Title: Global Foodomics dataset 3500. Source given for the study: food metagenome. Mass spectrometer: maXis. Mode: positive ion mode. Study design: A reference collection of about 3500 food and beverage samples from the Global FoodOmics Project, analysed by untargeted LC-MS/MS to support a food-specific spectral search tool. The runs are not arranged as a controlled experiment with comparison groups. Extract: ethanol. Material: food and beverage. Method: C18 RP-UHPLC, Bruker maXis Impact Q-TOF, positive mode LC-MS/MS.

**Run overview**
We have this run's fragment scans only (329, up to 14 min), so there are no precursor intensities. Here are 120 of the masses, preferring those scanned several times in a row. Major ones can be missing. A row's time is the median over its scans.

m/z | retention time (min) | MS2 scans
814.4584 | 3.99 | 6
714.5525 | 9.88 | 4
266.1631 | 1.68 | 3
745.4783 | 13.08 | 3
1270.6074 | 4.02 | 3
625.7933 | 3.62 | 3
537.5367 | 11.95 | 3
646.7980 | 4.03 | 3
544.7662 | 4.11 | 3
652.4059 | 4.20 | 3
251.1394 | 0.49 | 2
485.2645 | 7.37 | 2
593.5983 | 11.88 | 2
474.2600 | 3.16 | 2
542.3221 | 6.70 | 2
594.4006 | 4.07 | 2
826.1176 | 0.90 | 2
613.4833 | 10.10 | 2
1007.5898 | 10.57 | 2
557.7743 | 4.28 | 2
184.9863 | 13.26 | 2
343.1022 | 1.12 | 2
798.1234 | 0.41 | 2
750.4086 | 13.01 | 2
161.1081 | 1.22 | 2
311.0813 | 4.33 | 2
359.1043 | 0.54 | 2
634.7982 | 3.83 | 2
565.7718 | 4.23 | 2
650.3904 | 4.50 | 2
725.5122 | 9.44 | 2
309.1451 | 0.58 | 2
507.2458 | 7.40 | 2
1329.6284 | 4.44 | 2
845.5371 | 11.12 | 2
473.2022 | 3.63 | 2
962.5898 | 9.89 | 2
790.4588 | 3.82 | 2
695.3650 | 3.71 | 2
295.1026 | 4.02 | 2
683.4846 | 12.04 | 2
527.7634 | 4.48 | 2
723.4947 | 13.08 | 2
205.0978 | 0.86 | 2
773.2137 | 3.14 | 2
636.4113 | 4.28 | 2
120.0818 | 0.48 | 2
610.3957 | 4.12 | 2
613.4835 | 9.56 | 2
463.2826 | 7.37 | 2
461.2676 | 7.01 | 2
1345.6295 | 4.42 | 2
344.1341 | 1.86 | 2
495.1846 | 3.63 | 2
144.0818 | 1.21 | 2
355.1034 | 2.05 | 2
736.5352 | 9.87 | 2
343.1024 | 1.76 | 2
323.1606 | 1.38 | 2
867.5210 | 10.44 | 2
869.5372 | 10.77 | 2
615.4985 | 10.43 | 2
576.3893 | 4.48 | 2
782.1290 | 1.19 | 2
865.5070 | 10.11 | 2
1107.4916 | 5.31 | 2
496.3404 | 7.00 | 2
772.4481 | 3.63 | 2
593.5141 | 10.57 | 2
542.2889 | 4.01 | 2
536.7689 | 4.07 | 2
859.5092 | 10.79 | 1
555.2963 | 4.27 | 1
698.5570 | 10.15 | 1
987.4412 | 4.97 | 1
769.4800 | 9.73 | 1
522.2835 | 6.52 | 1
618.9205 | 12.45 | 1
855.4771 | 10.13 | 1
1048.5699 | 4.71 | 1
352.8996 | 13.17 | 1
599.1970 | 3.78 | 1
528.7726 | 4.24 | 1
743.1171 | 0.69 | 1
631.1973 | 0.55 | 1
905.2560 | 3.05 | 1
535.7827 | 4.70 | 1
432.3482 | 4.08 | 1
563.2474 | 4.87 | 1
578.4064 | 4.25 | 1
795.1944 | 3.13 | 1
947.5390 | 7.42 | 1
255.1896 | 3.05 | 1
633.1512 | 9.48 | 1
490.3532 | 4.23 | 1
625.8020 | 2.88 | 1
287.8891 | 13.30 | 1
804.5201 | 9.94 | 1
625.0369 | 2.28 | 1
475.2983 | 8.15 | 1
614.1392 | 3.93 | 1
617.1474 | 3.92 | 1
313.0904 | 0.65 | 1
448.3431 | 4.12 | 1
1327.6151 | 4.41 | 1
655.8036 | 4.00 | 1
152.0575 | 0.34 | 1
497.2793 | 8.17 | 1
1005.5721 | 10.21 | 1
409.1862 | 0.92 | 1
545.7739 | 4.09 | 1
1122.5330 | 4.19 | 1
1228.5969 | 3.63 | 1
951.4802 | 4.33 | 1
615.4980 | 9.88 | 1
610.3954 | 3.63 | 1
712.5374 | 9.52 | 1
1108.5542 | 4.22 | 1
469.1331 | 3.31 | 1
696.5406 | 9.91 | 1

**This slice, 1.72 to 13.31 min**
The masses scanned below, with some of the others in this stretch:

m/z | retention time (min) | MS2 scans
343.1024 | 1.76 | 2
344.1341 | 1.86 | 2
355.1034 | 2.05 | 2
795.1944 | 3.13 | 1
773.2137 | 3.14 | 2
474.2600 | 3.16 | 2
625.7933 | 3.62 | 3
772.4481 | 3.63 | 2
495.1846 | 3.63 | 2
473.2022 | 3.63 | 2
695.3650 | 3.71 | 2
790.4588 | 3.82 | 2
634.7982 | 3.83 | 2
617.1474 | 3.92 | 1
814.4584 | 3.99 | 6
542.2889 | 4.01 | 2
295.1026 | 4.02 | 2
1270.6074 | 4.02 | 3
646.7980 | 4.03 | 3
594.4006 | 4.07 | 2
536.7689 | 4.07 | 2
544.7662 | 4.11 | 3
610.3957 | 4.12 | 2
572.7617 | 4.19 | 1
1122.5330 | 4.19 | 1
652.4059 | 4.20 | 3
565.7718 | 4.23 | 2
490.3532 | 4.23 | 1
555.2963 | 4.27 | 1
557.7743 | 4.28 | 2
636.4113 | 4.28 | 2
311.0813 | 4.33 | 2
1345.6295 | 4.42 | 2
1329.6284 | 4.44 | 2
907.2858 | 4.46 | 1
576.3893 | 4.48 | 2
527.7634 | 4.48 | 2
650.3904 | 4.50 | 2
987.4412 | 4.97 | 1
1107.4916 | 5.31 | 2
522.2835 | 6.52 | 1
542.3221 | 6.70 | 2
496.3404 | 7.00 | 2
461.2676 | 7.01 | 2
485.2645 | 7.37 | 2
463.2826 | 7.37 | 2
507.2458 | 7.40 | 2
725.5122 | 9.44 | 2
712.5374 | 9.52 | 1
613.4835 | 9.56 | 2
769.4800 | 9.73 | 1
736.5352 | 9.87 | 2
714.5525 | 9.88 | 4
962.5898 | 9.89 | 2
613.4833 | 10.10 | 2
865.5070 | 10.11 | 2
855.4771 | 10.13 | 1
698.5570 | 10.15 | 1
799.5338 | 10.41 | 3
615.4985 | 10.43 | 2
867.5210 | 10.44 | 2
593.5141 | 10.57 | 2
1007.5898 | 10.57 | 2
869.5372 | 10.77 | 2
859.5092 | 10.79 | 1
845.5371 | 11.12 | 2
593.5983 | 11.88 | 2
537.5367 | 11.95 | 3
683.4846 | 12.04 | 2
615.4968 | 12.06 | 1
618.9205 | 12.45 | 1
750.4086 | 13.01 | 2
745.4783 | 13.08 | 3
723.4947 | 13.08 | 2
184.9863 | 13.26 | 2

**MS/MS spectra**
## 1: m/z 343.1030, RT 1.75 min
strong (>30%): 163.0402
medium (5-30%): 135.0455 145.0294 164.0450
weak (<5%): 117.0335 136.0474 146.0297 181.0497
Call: Fragment formulas: 163.0402 C9H7O3+, 145.0294 C9H5O2+. [M+H]+ of C15H18O9; a weak lead is Caffeic acid hexoside, O=C(C=Cc1ccc(O)c(O)c1)OC1OC(CO)C(O)C(O)C1O or something close to it. Class: Cinnamic acids and derivatives.

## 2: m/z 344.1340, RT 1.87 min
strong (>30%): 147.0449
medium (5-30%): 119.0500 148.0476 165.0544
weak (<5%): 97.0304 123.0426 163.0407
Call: Peaks explained: 165.0544 C9H9O3+, 163.0407 C9H7O3+, 147.0449 C9H7O2+, 119.0500 C8H7O+. [M+NH4]+ of C15H18O8; a weak lead is Coumaroyl Hexoside, O=C(C=Cc1ccc(O)cc1)OC1OC(CO)C(O)C(O)C1O or something close to it. Class: Cinnamic acids and derivatives.

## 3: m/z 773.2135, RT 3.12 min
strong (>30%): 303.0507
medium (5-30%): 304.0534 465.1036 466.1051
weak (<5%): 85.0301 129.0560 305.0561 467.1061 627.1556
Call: Peaks explained: 465.1036 C21H21O12+, 303.0507 C15H11O7+. [M+H]+ of C33H40O21; a weak lead is CC1OC(OCC2OC(Oc3cc(O)c4c(=O)c(OC5OC(CO)C(O)C(O)C5O)c(-c5ccc(O)c(O)c5)oc4c3)C(O)C(O)C2O)C(O)C(O)C1O or something close to it. Class: Flavonoids.

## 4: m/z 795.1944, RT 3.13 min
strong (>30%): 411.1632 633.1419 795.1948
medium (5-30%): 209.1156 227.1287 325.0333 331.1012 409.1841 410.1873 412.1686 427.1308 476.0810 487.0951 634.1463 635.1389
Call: Comes out with scan 3, and the two masses fit one molecule, C33H40O21, as [M+H]+ there and [M+Na]+ here. The ion is then C33H40NaO21+.
Chance of each structure for C33H40O21 [M+Na]+: 0.06 CC1OC(OCC2OC(Oc3cc4c(=O)cc(OC5OC(CO)C(O)C(O)C5O)cc-4oc3-c3cc(O)c(O)c(O)c3)C(O)C(O)C2O)C(O)C(O)C1O | 0.04 quercetin 3-rutinoside-7-galactoside, CC1OC(OCC2OC(Oc3c(-c4ccc(O)c(O)c4)oc4cc(OC5OC(CO)C(O)C(O)C5O)cc(O)c4c3=O)C(O)C(O)C2O)C(O)C(O)C1O | 0.90 other

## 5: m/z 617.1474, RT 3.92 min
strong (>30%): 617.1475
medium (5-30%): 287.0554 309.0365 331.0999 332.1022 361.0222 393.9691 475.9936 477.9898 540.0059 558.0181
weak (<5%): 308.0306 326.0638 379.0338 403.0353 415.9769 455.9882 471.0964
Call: Fragments: 471.0964 C23H19O11+, 379.0338 C16H11O11+. [M+Na]+ of C27H30O15; a weak lead is kaempferol-3-O-rutinoside, CC1OC(OCC2OC(Oc3c(-c4ccc(O)cc4)oc4cc(O)cc(O)c4c3=O)C(O)C(O)C2O)C(O)C(O)C1O or something close to it. Class: Flavonoids.

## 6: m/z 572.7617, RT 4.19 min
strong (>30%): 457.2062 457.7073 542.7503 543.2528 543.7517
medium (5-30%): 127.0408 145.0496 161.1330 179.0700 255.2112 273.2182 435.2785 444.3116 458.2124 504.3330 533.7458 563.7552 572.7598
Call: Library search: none. No confident formula. Precursor loses CH2O to 542.7503. By mass alone: 161.1330 C12H17+.

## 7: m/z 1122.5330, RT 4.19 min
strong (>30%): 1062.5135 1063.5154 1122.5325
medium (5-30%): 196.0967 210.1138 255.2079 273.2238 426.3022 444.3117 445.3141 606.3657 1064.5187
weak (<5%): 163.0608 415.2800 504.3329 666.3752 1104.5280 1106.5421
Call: Assigned ions: 1062.5135 C50H80NO23+, 444.3117 C27H42NO4+. Tentative composition C52H84NO25+.

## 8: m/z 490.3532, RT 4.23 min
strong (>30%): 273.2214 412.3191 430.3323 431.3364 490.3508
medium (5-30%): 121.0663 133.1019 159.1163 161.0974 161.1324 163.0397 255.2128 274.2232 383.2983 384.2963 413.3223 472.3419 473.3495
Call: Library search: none. No confident formula. Precursor loses H2O to 472.3419, C2H4O2 to 430.3323. By mass alone: 133.1019 C10H13+, 121.0663 C8H9O+.

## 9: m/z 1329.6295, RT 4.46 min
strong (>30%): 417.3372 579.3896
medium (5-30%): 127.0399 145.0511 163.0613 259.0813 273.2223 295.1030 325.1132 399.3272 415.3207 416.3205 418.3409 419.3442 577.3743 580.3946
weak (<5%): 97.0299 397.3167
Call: Assigned product ions: 417.3372 C27H45O3+, 415.3207 C27H43O3+. Tentative composition C61H101O31+.

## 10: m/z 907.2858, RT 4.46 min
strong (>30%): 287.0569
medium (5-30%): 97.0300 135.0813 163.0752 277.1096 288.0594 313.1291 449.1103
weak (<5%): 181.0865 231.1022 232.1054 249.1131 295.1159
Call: Tentative composition C40H52NaO22+. This ion alone may not settle the call.

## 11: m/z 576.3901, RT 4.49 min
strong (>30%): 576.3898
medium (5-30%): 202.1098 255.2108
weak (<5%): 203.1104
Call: Fragment formulas: 255.2108 C19H27+, 202.1098 C9H16NO4+. Tentative composition C33H54NO7+.
Chance of each structure for C33H55NO8 [M+H-H2O]+: 0.11 Discodermolide, C=CC=CC(C)C(OC(N)=O)C(C)C(O)C(C)CC(C)=CC(C)C(O)C(C)C=CC(O)CC1OC(=O)C(C)C(O)C1C | 0.89 other

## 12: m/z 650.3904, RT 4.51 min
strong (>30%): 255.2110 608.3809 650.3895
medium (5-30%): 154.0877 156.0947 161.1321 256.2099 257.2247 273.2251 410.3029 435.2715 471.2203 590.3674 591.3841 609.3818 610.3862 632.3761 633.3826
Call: Peaks explained: 608.3809 C33H54NO9+, 255.2110 C19H27+, 154.0877 C8H12NO2+. Tentative composition C35H56NO10+.

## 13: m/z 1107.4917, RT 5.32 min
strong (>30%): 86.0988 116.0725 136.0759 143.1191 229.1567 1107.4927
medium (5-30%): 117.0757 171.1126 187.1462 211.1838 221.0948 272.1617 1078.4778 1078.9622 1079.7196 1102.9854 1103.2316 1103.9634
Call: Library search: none. No confident formula. By mass alone: 116.0725 C5H10NO2+.

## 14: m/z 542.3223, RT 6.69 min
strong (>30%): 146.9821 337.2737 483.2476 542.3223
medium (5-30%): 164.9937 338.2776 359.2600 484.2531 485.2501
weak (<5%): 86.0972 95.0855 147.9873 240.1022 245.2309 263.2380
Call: Fragment formulas: 483.2476 C23H41NaO7P+, 164.9937 C2H7NaO5P+, 146.9821 C2H5NaO4P+. Ion C26H50NNaO7P+, likely [M+Na]+ of C26H50NO7P; structure open. Class: Glycerophospholipids.

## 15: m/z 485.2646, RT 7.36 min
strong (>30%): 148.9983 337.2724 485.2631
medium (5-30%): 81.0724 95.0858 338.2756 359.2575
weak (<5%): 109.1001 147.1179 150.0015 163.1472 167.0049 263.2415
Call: Assigned product ions: 359.2575 C21H36NaO3+, 337.2724 C19H38NaO3+, 148.9983 C2H7NaO4P+, 95.0858 C7H11+. [M+Na]+ of C23H43O7P; a weak lead is CCCCCC=CCC=CCCCCCCCC(=O)OCC(O)COP(=O)(O)OCC or something close to it. Class: Glycerophospholipids.
Chance of each structure for C23H43O7P [M+Na]+: 0.35 CCCCCC=CCC=CCCCCCCCC(=O)OCC(O)COP(=O)(O)OCC | 0.07 CCCCCC=CCC=CCCCCCCCC(=O)OCC(O)COP(=O)(OC)OC (in silico) | 0.58 other

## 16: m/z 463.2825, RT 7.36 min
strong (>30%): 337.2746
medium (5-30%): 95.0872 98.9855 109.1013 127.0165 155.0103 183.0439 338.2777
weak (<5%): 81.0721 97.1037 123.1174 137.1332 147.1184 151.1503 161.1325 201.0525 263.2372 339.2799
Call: Appears at about the same time as scan 15, and together they fit one molecule, C23H43O7P, as [M+Na]+ there and [M+H]+ here. [M+H]+ of C23H43O7P; a weak lead is CCCCCC=CCC=CCCCCCCCC(=O)OCC(O)COP(=O)(O)OCC or something close to it. Class: Glycerophospholipids.
Chance of each structure for C23H43O7P [M+H]+: 0.41 CCCCCC=CCC=CCCCCCCCC(=O)OCC(O)COP(=O)(O)OCC | 0.05 CCCCCC=CCC=CCCCCCCCC(=O)OC(CO)COP(=O)(O)OCC (in silico) | 0.54 other

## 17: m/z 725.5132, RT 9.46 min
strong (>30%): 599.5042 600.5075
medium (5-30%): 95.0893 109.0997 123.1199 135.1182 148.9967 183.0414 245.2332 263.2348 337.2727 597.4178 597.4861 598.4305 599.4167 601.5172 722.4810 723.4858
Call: CCCCCC=CCC=CCCCCCCCC(=O)OCC(COP(=O)(O)OCC)OC(=O)CCCCCCCC=CCC=CCCCCC or a close isomer (C41H73O8P, [M+H]+). Class: Glycerophospholipids. A better scan would help confirm this.
Chance of each structure for C41H73O8P [M+H]+: 0.17 CCCCCC=CCC=CCCCCCCCC(=O)OCC(COP(=O)(O)OCC)OC(=O)CCCCCCCC=CCC=CCCCCC | 0.09 CCC=CCC=CCC=CCCCCCC(=O)OC(COC(=O)CCCCCCCCCC=CCCCCCCCC)COP(=O)(O)OCC | 0.05 CCCC=CCC=CCCCCCCCC(=O)OCC(COP(=O)(O)OCC)OC(=O)CCCCCCCCCC=CCC=CCCCCC | 0.05 CCCCC=CCCCCCCCC(=O)OCC(COP(=O)(O)OCC)OC(=O)CCCCCCCCC=CCC=CCC=CCCCCC | 0.04 CCCCC=CCC=CCCCCCCCC(=O)OCC(COP(=O)(O)OCC)OC(=O)CCCCCCCC=CCC=CCCCCCC | 0.60 other

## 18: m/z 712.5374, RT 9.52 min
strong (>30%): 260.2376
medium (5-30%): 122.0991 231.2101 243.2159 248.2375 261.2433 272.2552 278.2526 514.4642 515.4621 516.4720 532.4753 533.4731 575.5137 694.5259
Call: Tentatively the lipid HexCer 34:3;O3 (C40H73NO9, [M+H]+).

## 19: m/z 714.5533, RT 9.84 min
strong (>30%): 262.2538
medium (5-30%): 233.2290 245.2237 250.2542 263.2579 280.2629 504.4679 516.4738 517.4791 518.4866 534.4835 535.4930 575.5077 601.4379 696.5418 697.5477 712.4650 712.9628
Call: Tentatively the lipid HexCer 34:2;O3 (C40H75NO9, [M+H]+).

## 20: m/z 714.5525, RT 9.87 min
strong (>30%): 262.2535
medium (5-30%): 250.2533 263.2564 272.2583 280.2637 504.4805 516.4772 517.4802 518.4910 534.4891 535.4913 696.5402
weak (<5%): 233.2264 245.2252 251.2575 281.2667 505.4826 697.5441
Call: Peaks explained: 696.5402 C40H74NO8+, 534.4891 C34H64NO3+, 280.2637 C18H34NO+, 272.2583 C16H34NO2+, 262.2535 C18H32N+, 250.2533 C17H32N+. Tentatively the lipid HexCer 34:2;O3 (C40H75NO9, [M+H]+).

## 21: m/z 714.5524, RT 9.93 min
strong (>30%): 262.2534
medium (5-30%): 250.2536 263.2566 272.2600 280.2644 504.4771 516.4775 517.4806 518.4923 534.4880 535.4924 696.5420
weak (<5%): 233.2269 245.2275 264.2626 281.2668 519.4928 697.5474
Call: Assigned ions: 534.4880 C34H64NO3+, 262.2534 C18H32N+. Tentatively the lipid HexCer 34:2;O3 (C40H75NO9, [M+H]+).

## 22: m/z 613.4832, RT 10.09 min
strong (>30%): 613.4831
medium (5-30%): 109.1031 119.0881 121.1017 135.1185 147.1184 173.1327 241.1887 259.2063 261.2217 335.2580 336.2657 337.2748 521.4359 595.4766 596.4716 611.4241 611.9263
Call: Assigned ions: 595.4766 C39H63O4+, 337.2748 C21H37O3+, 335.2580 C21H35O3+, 261.2217 C18H29O+, 135.1185 C10H15+, 121.1017 C9H13+. Ion C39H65O5+, likely [M+H]+ of C39H64O5; structure open. Class: Glycerolipids.

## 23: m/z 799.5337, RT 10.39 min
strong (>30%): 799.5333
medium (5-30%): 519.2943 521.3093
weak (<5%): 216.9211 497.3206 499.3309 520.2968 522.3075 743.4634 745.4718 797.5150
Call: Tentative composition C45H77NaO8P+. This ion alone may not settle the call.

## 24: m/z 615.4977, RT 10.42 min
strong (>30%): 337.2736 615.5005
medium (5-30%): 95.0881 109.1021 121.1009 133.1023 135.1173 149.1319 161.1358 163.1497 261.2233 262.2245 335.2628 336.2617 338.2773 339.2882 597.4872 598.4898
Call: Ion C39H67O5+, likely [M+H]+ of C39H66O5; structure open. Class: Glycerolipids. A better scan would help confirm this.

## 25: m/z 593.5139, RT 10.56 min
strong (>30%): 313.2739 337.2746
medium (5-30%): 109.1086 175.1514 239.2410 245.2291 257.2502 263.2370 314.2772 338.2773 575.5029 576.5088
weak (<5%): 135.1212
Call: Assigned ions: 575.5029 C37H67O4+, 337.2746 C21H37O3+, 313.2739 C19H37O3+, 263.2370 C18H31O+. Tentative composition C37H69O5+.

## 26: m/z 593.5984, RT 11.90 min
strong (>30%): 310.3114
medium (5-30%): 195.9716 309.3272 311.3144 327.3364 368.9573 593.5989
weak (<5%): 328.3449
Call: Assigned product ions: 327.3364 C20H43N2O+, 310.3114 C20H40NO+, 309.3272 C20H41N2+. Likely CCCCCCCCCCCCCCCCCC(=O)NCCNC(=O)CCCCCCCCCCCCCCCCC or a close isomer (C38H76N2O2, [M+H]+). Class: Fatty Acyls.

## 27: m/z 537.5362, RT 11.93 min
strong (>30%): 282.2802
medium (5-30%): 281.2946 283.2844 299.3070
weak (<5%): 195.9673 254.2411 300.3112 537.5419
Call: Peaks explained: 299.3070 C18H39N2O+, 282.2802 C18H36NO+, 281.2946 C18H37N2+. [M+H]+ of C34H68N2O2; a weak lead is N-[2-(hexadecanoylamino)ethyl]hexadecanamide, CCCCCCCCCCCCCCCC(=O)NCCNC(=O)CCCCCCCCCCCCCCC or something close to it. Class: Fatty Acyls.

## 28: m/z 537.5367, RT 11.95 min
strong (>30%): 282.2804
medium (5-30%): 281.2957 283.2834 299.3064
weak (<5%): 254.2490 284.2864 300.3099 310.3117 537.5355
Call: Assigned product ions: 299.3064 C18H39N2O+, 282.2804 C18H36NO+, 281.2957 C18H37N2+. [M+H]+ of C34H68N2O2; a weak lead is N-[2-(hexadecanoylamino)ethyl]hexadecanamide, CCCCCCCCCCCCCCCC(=O)NCCNC(=O)CCCCCCCCCCCCCCC or something close to it. Class: Fatty Acyls.

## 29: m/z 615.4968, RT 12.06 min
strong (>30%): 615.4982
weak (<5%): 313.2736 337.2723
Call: Tentative composition C37H68NaO5+.

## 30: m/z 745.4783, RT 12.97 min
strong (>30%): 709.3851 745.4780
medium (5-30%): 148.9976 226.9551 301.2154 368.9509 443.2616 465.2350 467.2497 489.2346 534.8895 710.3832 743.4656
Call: Ion formula C41H71NaO8P+; adduct and structure open. A better scan would help confirm this.

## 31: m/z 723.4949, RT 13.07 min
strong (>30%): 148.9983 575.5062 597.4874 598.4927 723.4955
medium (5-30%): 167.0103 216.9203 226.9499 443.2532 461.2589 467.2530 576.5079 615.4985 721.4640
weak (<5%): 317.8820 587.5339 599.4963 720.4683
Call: Peaks explained: 467.2530 C23H41NaO6P+, 443.2532 C21H41NaO6P+, 148.9983 C2H7NaO4P+. [M+Na]+ of C39H73O8P; a weak lead is CCCCCC=CCC=CCCCCCCCC(=O)OCC(COP(=O)(O)OCC)OC(=O)CCCCCCCCCCCCCCC or something close to it. Class: Glycerophospholipids.

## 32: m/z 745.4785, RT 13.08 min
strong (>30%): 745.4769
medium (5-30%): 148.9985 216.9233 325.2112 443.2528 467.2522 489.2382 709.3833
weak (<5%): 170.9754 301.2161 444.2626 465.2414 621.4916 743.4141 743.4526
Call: Appears at about the same time as scan 31, and the two masses fit one molecule, C39H73O8P, as [M+Na]+ there and [M+2Na-H]+ here. From this scan alone: Ion C41H71NaO8P+, likely [M+Na]+ of C41H71O8P; structure open. Class: Glycerophospholipids. A better scan would help confirm this.

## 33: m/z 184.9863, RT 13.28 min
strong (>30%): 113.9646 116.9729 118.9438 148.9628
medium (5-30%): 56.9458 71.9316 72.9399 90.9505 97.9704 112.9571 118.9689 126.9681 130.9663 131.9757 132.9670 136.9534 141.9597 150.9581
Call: Likely inorganic or metal-containing ion.

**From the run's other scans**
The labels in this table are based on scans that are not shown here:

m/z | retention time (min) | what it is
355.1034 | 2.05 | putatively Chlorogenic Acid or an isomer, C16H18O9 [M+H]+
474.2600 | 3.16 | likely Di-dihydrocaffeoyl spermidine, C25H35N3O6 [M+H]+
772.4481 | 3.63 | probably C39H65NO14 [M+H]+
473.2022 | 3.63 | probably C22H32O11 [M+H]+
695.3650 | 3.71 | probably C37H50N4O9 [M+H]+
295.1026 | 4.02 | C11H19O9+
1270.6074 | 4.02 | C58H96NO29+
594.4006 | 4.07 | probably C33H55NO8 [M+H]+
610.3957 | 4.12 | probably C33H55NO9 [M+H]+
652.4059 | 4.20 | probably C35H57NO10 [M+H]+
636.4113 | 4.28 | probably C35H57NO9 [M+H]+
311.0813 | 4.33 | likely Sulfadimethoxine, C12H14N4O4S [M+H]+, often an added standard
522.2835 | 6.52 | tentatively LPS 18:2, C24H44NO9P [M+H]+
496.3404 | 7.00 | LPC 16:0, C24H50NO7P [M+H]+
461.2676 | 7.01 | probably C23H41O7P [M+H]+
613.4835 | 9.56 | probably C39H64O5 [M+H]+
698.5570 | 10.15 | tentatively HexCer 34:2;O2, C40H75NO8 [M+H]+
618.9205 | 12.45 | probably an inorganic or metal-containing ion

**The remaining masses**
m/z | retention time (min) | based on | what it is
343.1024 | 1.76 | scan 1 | tentatively Caffeic acid hexoside or an isomer, C15H18O9 [M+H]+
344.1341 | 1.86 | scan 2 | tentatively Coumaroyl Hexoside or an isomer, C15H18O8 [M+NH4]+
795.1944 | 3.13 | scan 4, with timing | probably [M+Na]+ of the molecule that gives 773.2137 (C33H40O21)
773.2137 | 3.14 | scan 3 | tentatively CC1OC(OCC2OC(Oc3cc(O)c4c(=O)c(OC5OC(CO)C(O)C(O)C5O)c(-c5ccc(O)c(O)c5)oc4c3)C(O)C(O)C2O)C(O)C(O)C1O or an isomer, C33H40O21 [M+H]+
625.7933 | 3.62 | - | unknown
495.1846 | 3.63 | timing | probably [M+Na]+ of the molecule that gives 473.2022 (C22H32O11)
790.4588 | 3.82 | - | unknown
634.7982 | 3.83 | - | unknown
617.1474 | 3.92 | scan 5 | tentatively kaempferol-3-O-rutinoside or an isomer, C27H30O15 [M+Na]+
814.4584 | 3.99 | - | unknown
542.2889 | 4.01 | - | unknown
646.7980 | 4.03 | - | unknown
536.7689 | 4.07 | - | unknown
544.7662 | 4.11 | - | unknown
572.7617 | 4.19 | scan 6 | unknown
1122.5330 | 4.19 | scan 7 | tentatively C52H84NO25+
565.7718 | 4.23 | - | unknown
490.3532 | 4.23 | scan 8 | unknown
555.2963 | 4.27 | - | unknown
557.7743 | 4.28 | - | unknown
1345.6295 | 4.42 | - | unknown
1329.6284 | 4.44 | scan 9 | tentatively C61H101O31+
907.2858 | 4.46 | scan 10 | tentatively C40H52NaO22+
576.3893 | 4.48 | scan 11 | tentatively C33H54NO7+
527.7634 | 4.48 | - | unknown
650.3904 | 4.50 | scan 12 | tentatively C35H56NO10+
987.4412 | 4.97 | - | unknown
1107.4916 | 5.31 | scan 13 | unknown
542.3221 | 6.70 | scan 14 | probably C26H50NO7P [M+Na]+
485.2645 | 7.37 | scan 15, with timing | probably [M+Na]+ of the molecule that gives 463.2826 (tentatively CCCCCC=CCC=CCCCCCCCC(=O)OCC(O)COP(=O)(O)OCC or an isomer)
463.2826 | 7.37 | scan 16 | tentatively CCCCCC=CCC=CCCCCCCCC(=O)OCC(O)COP(=O)(O)OCC or an isomer, C23H43O7P [M+H]+
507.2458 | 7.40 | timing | probably [M+2Na-H]+ of the molecule that gives 463.2826 (tentatively CCCCCC=CCC=CCCCCCCCC(=O)OCC(O)COP(=O)(O)OCC or an isomer)
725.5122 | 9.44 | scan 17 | likely CCCCCC=CCC=CCCCCCCCC(=O)OCC(COP(=O)(O)OCC)OC(=O)CCCCCCCC=CCC=CCCCCC or an isomer, C41H73O8P [M+H]+
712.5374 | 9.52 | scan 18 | tentatively HexCer 34:3;O3, C40H73NO9 [M+H]+
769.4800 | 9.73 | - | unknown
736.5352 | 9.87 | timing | probably [M+Na]+ of the molecule that gives 714.5525 (tentatively HexCer 34:2;O3)
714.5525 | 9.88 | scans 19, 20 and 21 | tentatively HexCer 34:2;O3, C40H75NO9 [M+H]+
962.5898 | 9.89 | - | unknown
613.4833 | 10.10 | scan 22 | probably C39H64O5 [M+H]+
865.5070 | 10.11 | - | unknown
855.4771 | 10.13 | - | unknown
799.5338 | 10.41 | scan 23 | tentatively C45H77NaO8P+
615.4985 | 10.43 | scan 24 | probably C39H66O5 [M+H]+
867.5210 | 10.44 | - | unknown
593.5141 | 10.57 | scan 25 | tentatively C37H69O5+
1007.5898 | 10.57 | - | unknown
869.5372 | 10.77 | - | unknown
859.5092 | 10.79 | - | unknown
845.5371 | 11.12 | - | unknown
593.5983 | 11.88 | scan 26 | likely CCCCCCCCCCCCCCCCCC(=O)NCCNC(=O)CCCCCCCCCCCCCCCCC or an isomer, C38H76N2O2 [M+H]+, usually a lab contaminant
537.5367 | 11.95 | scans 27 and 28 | tentatively N-[2-(hexadecanoylamino)ethyl]hexadecanamide or an isomer, C34H68N2O2 [M+H]+, usually a lab contaminant
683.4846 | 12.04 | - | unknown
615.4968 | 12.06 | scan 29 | tentatively C37H68NaO5+
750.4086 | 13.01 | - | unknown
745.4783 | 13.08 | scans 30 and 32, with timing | probably C41H71O8P [M+Na]+, though it may just be [M+2Na-H]+ of the molecule that gives 723.4947 (C39H73O8P)
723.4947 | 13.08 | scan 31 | tentatively CCCCCC=CCC=CCCCCCCCC(=O)OCC(COP(=O)(O)OCC)OC(=O)CCCCCCCCCCCCCCC or an isomer, C39H73O8P [M+Na]+
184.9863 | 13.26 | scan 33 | probably an inorganic or metal-containing ion

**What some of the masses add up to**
- At 3.14 min, 2 masses probably come from one molecule, tentatively CC1OC(OCC2OC(Oc3cc(O)c4c(=O)c(OC5OC(CO)C(O)C(O)C5O)c(-c5ccc(O)c(O)c5)oc4c3)C(O)C(O)C2O)C(O)C(O)C1O or an isomer (C33H40O21): 773.2137 [M+H]+ and 795.1944 [M+Na]+.
- At 3.63 min, 2 masses probably come from one molecule, C22H32O11: 473.2022 [M+H]+ and 495.1846 [M+Na]+.
- At 7.37 min, 3 masses probably come from one molecule, tentatively CCCCCC=CCC=CCCCCCCCC(=O)OCC(O)COP(=O)(O)OCC or an isomer (C23H43O7P): 463.2826 [M+H]+, 485.2645 [M+Na]+ and 507.2458 [M+2Na-H]+.
- At 9.88 min, 2 masses probably come from one molecule, tentatively HexCer 34:2;O3 (C40H75NO9): 714.5525 [M+H]+ and 736.5352 [M+Na]+.